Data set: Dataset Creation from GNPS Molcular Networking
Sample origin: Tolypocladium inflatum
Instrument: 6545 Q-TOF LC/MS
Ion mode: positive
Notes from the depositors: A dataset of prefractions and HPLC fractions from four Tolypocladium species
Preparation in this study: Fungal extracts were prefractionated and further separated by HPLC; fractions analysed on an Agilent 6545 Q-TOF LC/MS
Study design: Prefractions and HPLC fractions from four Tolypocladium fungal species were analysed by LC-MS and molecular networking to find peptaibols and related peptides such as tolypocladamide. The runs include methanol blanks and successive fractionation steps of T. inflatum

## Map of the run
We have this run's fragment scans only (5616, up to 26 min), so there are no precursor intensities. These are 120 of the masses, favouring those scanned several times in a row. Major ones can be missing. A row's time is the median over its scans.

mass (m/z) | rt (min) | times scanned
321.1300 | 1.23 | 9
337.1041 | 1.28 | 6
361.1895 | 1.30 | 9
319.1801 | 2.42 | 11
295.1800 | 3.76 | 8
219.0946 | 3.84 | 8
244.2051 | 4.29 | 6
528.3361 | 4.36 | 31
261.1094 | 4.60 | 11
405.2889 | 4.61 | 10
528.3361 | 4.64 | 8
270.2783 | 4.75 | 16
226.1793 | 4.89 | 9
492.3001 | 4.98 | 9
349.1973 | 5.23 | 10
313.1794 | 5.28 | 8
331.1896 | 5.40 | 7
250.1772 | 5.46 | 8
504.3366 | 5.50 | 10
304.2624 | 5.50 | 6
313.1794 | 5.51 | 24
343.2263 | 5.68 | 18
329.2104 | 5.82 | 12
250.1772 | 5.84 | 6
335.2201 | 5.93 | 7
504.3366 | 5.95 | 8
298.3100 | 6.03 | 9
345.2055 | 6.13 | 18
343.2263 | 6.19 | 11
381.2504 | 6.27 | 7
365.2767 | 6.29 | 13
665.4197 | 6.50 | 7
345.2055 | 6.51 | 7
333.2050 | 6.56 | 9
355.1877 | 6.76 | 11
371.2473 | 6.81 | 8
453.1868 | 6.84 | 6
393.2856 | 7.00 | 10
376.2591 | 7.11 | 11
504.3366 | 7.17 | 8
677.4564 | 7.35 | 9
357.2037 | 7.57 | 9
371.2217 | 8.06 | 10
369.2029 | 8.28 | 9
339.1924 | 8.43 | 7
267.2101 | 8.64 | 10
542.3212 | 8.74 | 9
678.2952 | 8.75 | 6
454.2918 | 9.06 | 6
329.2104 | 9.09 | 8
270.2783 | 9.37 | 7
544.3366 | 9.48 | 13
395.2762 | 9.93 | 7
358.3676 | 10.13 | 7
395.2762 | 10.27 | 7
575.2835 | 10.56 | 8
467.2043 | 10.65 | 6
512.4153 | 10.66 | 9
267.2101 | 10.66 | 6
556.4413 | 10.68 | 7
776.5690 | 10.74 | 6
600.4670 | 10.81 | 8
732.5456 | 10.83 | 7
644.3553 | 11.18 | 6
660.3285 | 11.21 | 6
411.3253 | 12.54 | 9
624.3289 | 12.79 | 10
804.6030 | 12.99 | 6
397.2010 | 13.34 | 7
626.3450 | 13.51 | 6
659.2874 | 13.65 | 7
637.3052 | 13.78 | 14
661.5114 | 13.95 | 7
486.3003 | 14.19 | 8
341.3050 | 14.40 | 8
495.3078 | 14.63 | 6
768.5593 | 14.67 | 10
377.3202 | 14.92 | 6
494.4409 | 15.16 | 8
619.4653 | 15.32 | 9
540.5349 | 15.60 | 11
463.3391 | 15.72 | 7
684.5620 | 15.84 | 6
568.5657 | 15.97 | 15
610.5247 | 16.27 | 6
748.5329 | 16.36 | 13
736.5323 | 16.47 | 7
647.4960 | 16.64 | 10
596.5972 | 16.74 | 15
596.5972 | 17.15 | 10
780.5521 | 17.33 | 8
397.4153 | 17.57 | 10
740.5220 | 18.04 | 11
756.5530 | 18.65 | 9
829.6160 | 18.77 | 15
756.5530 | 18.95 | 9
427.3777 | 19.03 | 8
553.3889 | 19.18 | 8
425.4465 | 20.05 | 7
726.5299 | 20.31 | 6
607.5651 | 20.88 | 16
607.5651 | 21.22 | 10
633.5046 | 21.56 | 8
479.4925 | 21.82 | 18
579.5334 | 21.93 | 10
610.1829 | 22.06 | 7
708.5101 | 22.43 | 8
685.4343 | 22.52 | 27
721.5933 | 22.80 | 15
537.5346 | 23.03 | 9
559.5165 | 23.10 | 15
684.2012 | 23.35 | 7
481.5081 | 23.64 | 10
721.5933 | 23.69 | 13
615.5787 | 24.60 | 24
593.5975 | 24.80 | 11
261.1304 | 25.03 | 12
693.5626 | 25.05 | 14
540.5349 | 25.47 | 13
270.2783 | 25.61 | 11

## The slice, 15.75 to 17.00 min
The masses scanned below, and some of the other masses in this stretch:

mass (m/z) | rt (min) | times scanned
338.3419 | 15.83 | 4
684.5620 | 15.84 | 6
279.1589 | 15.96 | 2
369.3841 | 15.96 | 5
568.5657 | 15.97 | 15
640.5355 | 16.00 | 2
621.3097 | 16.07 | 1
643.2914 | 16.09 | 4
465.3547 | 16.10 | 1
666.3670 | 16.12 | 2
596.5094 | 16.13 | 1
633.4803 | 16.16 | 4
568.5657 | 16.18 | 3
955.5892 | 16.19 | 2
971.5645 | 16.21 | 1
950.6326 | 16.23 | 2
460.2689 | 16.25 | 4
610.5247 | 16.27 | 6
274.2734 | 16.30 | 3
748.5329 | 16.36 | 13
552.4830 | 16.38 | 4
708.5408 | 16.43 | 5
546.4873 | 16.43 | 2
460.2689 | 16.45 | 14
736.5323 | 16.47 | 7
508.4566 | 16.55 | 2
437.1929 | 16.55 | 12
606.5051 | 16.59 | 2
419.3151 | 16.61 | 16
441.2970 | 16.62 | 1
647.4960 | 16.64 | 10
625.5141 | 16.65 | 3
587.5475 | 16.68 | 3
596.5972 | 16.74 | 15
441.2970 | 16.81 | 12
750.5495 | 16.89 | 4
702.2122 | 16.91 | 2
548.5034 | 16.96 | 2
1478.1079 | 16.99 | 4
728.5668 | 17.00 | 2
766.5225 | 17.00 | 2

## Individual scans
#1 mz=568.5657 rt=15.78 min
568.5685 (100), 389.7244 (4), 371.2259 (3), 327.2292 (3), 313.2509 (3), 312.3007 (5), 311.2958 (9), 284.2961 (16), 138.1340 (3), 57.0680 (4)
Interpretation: Best ion formula, uncertain: C36H74NO3+.

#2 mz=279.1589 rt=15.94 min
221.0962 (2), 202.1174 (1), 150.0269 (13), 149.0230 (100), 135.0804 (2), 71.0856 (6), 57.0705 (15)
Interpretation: [M+H]+ of C16H22O4; a weak lead is Dibutyl phthalate, CCCCOC(=O)c1ccccc1C(=O)OCCCC or something close to it. Likely class: Benzene and substituted derivatives.
Peak assignments: 149.0230 C8H5O3+; 71.0856 C5H11+; 57.0705 C4H9+

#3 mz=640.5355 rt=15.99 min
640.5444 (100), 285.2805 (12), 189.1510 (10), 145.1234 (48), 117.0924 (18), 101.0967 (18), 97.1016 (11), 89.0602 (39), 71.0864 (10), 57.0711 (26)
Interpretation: Unknown.

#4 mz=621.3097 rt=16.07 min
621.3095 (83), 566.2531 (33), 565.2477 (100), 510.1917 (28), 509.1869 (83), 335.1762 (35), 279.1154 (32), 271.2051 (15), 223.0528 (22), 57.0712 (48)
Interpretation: Ion formula C33H51O7P2+; adduct and structure open. A better scan would help confirm this.

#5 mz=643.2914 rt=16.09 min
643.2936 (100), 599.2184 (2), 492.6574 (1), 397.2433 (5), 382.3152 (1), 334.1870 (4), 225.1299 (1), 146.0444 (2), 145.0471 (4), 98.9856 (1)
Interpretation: Best ion formula, uncertain: C33H50NaO7P2+. Another ion of the same compound would help confirm this.

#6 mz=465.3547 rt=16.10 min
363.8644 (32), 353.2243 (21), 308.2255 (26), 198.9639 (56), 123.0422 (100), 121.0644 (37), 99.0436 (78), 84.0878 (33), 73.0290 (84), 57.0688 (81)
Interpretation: Small ions: 121.0644 C8H9O+, 99.0436 C5H7O2+.

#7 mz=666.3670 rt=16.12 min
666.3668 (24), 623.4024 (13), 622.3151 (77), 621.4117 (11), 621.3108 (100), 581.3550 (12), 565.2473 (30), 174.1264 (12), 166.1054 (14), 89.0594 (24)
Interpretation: Precursor loses C2H7N to 621.3108. Small ions: 89.0594 C4H9O2+.

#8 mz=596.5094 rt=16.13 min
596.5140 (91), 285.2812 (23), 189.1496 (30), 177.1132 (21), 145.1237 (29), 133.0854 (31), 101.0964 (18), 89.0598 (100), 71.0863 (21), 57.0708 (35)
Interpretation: Small ions: 133.0854 C6H13O3+, 89.0598 C4H9O2+.

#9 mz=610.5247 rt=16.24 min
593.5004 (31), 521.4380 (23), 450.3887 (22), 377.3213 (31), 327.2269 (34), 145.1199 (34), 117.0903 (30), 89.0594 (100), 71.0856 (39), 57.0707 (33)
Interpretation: C33H72NO8+; most likely C33H68O8 as [M+NH4]+. No structure assigned.

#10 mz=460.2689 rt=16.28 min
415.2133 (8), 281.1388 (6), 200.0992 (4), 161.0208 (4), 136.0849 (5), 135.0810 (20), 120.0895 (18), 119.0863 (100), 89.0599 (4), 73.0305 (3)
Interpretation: Ion formula C26H38NO6+; adduct and structure open. A better scan would help confirm this.
Peak assignments: 281.1388 C15H21O5+; 135.0810 C9H11O+; 119.0863 C9H11+

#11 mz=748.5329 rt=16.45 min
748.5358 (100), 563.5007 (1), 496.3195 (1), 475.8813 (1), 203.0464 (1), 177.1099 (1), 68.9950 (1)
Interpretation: Best ion formula, uncertain: C41H75NNaO9+. Another ion of the same compound would help confirm this.

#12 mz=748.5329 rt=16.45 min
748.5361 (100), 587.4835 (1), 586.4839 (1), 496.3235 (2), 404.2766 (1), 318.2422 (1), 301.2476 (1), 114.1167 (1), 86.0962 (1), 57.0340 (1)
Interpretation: A weak lead: HexCer 35:3;O3, C41H75NO9, [M+Na]+. Another ion of the same compound would help confirm this.
Peak assignments: 748.5361 precursor; 586.4839 C37H64NO4+; 496.3235 C25H47NNaO7+; 404.2766 C22H39NNaO4+; 318.2422 C20H32NO2+; 86.0962 C5H12N+; 57.0340 C3H5O+

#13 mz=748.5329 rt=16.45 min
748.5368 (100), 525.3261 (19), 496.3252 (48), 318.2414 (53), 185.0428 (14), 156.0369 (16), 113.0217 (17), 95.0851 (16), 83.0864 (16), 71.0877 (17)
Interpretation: Best ion formula, uncertain: C41H75NNaO9+. Another ion of the same compound would help confirm this.
Peak assignments: 748.5368 precursor; 318.2414 C20H32NO2+; 185.0428 C6H10NaO5+; 113.0217 C3H6NaO3+; 95.0851 C7H11+; 83.0864 C6H11+

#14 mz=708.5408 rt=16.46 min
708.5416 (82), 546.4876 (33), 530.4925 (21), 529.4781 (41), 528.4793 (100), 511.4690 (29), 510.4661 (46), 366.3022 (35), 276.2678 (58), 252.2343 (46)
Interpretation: Ion formula C41H74NO8+; adduct and structure open.

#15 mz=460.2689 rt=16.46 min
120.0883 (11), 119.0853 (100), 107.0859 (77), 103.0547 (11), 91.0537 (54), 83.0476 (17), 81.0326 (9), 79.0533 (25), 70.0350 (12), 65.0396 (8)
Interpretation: Best ion formula, uncertain: C26H38NO6+. A better scan would help confirm this.
Peak assignments: 119.0853 C9H11+; 107.0859 C8H11+; 103.0547 C8H7+; 91.0537 C7H7+; 81.0326 C5H5O+; 79.0533 C6H7+

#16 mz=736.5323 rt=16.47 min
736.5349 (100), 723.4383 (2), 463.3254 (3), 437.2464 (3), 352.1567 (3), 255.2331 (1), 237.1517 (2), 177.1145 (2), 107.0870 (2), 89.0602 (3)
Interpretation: Best ion formula, uncertain: C40H75NNaO9+. A better scan would help confirm this.

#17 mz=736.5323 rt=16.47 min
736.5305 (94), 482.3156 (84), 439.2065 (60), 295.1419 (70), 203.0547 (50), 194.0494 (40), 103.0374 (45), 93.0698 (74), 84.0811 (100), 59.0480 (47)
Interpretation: A weak lead: HexCer 34:2;O3, C40H75NO9, [M+Na]+. A better scan would help confirm this.
Peak assignments: 736.5305 precursor; 295.1419 C15H21NO5+•; 203.0547 C8H11O6+; 93.0698 C7H9+; 84.0811 C5H10N+

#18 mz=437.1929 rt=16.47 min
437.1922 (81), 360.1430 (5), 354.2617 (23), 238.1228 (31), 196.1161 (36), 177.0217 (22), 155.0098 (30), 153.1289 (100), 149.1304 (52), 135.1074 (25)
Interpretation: Best ion formula, uncertain: C24H30NaO6+. A better scan would help confirm this. Some main peaks are unassigned, so the spectrum may be mixed.

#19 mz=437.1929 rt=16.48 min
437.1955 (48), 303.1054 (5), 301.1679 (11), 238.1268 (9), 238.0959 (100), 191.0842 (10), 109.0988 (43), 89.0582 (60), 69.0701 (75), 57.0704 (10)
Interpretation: Best ion formula, uncertain: C24H30NaO6+. A better scan would help confirm this.
Peak assignments: 437.1955 precursor; 238.0959 C14H15NaO2+•; 69.0701 C5H9+; 57.0704 C4H9+

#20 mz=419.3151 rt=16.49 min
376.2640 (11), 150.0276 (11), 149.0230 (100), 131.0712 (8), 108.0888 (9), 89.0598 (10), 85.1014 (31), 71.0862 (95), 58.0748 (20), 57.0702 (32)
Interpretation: Small ions: 89.0598 C4H9O2+, 85.1014 C6H13+, 57.0702 C4H9+.

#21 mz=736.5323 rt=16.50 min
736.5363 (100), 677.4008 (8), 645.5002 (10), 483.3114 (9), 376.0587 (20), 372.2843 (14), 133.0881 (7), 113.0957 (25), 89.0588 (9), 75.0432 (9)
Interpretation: Small ions: 113.0957 C7H13O+.

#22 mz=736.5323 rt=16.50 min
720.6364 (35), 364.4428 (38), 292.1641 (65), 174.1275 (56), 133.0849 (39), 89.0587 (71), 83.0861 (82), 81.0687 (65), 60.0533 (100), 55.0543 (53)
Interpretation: Small ions: 174.1275 C12H16N+, 55.0543 C4H7+.

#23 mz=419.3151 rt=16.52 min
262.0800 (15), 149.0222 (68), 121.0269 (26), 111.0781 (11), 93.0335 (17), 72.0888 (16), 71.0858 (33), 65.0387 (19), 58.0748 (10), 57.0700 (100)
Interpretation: C26H43O4+; most likely C26H42O4 as [M+H]+. No structure assigned. Likely class: Benzene and substituted derivatives. A better scan would help confirm this.
Peak assignments: 149.0222 C8H5O3+; 93.0335 C6H5O+; 71.0858 C5H11+; 65.0387 C5H5+; 57.0700 C4H9+

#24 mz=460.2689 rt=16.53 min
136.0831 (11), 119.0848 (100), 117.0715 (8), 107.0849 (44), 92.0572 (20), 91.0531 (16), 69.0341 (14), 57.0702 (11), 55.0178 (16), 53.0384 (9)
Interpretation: Best ion formula, uncertain: C26H38NO6+. A better scan would help confirm this.
Peak assignments: 119.0848 C9H11+; 107.0849 C8H11+; 69.0341 C4H5O+; 57.0702 C4H9+; 55.0178 C3H3O+; 53.0384 C4H5+

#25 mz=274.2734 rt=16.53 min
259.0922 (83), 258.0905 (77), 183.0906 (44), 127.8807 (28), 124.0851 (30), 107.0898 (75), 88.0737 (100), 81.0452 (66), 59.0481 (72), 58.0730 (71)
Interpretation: Best ion formula, uncertain: C16H36NO2+. Some main peaks are unassigned, so the spectrum may be mixed.

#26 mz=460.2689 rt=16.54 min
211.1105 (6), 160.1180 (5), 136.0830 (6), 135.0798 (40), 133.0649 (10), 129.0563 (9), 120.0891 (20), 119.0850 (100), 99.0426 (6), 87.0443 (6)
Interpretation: Best ion formula, uncertain: C26H38NO6+. A better scan would help confirm this.
Peak assignments: 211.1105 C15H15O+; 135.0798 C9H11O+; 133.0649 C9H9O+; 119.0850 C9H11+; 87.0443 C4H7O2+

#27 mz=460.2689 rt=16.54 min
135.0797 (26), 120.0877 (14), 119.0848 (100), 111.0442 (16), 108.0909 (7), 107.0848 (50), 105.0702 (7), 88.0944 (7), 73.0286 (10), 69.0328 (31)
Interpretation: Best ion formula, uncertain: C26H38NO6+. A better scan would help confirm this.
Peak assignments: 135.0797 C9H11O+; 119.0848 C9H11+; 111.0442 C6H7O2+; 107.0848 C8H11+; 105.0702 C8H9+; 73.0286 C3H5O2+; 69.0328 C4H5O+

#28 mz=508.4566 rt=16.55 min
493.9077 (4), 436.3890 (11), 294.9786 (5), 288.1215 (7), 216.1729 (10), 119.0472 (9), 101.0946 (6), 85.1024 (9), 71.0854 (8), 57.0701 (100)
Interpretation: C28H62NO6+; most likely C28H58O6 as [M+NH4]+. No structure assigned. Likely class: Organooxygen compounds. A better scan would help confirm this.
Structure candidates for C28H58O6 [M+NH4]+, most likely first: CCCCCCCCCCCCCCOCCOCCOCCOCCOCCOCCCC (in silico) (0.09); 2-[2-[2-[2-(2-octadecoxyethoxy)ethoxy]ethoxy]ethoxy]ethanol, CCCCCCCCCCCCCCCCCCOCCOCCOCCOCCOCCO (0.07); CCCCCCCCCCCCOCCOCCOCCOCCOCCOCCCCCC (0.03); none of these (0.81)
Peak assignments: 71.0854 C5H11+; 57.0701 C4H9+

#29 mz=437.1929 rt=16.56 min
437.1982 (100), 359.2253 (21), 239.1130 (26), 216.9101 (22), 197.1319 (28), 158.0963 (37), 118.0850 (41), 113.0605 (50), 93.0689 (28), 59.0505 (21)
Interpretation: Small ions: 158.0963 C11H12N+.

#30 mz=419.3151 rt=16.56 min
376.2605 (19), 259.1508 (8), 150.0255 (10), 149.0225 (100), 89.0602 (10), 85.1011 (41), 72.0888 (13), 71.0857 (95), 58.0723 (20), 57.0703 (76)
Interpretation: Small ions: 85.1011 C6H13+, 71.0857 C5H11+, 57.0703 C4H9+.

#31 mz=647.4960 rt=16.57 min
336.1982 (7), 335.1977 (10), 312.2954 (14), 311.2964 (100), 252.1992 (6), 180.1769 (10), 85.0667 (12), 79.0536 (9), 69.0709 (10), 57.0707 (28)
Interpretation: Best ion formula, uncertain: C36H68N2NaO6+. A better scan would help confirm this.

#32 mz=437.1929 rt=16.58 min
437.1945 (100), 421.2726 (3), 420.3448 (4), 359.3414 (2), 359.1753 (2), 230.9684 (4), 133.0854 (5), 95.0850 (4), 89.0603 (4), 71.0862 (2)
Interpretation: Best ion formula, uncertain: C24H30NaO6+. A better scan would help confirm this.

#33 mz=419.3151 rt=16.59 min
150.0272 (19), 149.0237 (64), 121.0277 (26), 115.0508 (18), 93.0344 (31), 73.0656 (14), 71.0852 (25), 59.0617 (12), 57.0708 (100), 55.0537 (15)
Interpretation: Ion formula C26H43O4+; adduct and structure open. A better scan would help confirm this.

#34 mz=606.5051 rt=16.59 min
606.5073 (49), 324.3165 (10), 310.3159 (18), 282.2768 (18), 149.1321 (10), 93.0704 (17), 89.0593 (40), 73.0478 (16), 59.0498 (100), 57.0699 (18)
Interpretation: Small ions: 149.1321 C11H17+, 89.0593 C4H9O2+, 57.0699 C4H9+.

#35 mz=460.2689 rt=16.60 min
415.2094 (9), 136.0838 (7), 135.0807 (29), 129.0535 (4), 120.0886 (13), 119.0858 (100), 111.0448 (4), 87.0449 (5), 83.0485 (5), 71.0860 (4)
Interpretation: Best ion formula, uncertain: C26H38NO6+. A better scan would help confirm this.
Peak assignments: 135.0807 C9H11O+; 129.0535 C6H9O3+; 119.0858 C9H11+; 87.0449 C4H7O2+; 83.0485 C5H7O+

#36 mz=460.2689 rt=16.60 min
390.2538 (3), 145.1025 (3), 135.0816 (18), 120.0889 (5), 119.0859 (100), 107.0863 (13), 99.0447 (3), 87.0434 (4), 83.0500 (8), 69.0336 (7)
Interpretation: Best ion formula, uncertain: C26H38NO6+. A better scan would help confirm this.
Peak assignments: 119.0859 C9H11+; 107.0863 C8H11+; 83.0500 C5H7O+; 69.0336 C4H5O+

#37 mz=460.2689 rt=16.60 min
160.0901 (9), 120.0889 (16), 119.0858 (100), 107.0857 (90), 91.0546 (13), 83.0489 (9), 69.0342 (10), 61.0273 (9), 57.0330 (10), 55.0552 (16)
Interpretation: Best ion formula, uncertain: C26H38NO6+. A better scan would help confirm this.
Peak assignments: 119.0858 C9H11+; 107.0857 C8H11+; 91.0546 C7H7+; 83.0489 C5H7O+; 69.0342 C4H5O+; 57.0330 C3H5O+

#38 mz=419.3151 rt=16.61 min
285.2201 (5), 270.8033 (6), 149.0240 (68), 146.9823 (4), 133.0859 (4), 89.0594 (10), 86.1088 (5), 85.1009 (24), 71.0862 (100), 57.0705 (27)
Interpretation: Small ions: 89.0594 C4H9O2+, 85.1009 C6H13+.

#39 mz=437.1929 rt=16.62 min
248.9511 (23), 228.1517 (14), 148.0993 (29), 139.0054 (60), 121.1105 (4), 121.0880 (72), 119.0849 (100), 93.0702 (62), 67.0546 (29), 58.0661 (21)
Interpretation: Best ion formula, uncertain: C24H30NaO6+. A better scan would help confirm this. Some main peaks are unassigned, so the spectrum may be mixed.

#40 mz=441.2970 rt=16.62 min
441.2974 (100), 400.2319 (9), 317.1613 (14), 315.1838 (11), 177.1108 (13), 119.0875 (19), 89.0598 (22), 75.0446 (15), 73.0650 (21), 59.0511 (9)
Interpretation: Best ion formula, uncertain: C26H42NaO4+. A better scan would help confirm this.

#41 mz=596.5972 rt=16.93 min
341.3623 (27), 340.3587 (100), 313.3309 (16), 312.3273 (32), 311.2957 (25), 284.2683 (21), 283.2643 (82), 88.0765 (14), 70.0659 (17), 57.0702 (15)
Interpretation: Ion formula C38H78NO3+; adduct and structure open. A better scan would help confirm this.

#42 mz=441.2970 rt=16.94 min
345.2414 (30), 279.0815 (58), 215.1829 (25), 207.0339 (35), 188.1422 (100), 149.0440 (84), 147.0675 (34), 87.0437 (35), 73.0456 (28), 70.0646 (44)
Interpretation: Small ions: 149.0440 C5H9O5+, 87.0437 C4H7O2+, 70.0646 C4H8N+.

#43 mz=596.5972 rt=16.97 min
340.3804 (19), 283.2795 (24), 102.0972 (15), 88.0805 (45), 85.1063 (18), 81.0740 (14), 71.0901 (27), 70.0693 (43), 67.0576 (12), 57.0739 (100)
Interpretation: Ion formula C38H78NO3+; adduct and structure open. A better scan would help confirm this. Some main peaks are unassigned, so the spectrum may be mixed.

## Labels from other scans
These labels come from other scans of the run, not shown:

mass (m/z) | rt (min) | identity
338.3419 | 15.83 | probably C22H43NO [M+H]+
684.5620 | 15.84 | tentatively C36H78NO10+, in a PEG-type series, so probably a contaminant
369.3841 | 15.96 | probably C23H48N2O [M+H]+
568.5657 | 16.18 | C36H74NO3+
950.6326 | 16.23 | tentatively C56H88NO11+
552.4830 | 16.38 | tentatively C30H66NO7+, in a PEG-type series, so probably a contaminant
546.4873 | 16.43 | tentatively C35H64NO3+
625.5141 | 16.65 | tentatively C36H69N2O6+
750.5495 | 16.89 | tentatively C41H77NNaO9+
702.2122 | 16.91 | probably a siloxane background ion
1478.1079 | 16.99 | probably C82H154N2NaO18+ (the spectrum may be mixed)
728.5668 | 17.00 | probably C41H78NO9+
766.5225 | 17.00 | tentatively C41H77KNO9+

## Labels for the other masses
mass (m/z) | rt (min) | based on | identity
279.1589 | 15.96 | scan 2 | tentatively Dibutyl phthalate or an isomer, C16H22O4 [M+H]+, usually a lab contaminant
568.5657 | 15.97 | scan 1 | tentatively C36H74NO3+
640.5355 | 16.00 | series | probably an ethoxylated polymer, in a series 44.026 Da apart in neutral mass
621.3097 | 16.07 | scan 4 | probably C33H51O7P2+
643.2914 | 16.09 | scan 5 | tentatively C33H50NaO7P2+
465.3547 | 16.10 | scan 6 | unknown
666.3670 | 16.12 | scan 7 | unknown
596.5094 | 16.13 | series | probably an ethoxylated polymer, in a series 44.026 Da apart in neutral mass
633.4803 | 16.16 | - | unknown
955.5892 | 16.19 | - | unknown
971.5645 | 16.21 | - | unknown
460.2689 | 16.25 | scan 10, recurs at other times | probably C26H38NO6+ (perhaps background, or a peak's tail)
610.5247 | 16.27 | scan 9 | probably C33H68O8 [M+NH4]+
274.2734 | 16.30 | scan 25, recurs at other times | tentatively C16H36NO2+ (the spectrum may be mixed) (perhaps background, or a peak's tail)
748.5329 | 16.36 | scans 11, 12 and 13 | tentatively HexCer 35:3;O3, C41H75NO9 [M+Na]+
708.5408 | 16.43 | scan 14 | probably C41H74NO8+
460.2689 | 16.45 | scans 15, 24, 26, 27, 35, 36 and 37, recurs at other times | tentatively C26H38NO6+ (perhaps background, or a peak's tail)
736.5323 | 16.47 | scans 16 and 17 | tentatively HexCer 34:2;O3, C40H75NO9 [M+Na]+
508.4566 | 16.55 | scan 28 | probably C28H58O6 [M+NH4]+, in a PEG-type series, so probably a contaminant
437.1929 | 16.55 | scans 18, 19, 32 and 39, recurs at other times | tentatively C24H30NaO6+ (the spectrum may be mixed) (perhaps background, or a peak's tail)
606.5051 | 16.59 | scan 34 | unknown
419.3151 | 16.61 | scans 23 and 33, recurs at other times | probably C26H42O4 [M+H]+ (perhaps background, or a peak's tail)
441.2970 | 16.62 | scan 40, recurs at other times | tentatively C26H42NaO4+ (perhaps background, or a peak's tail)
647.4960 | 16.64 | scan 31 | tentatively C36H68N2NaO6+
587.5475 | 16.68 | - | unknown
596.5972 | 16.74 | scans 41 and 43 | probably C38H78NO3+
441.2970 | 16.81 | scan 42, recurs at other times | unknown (perhaps background, or a peak's tail)
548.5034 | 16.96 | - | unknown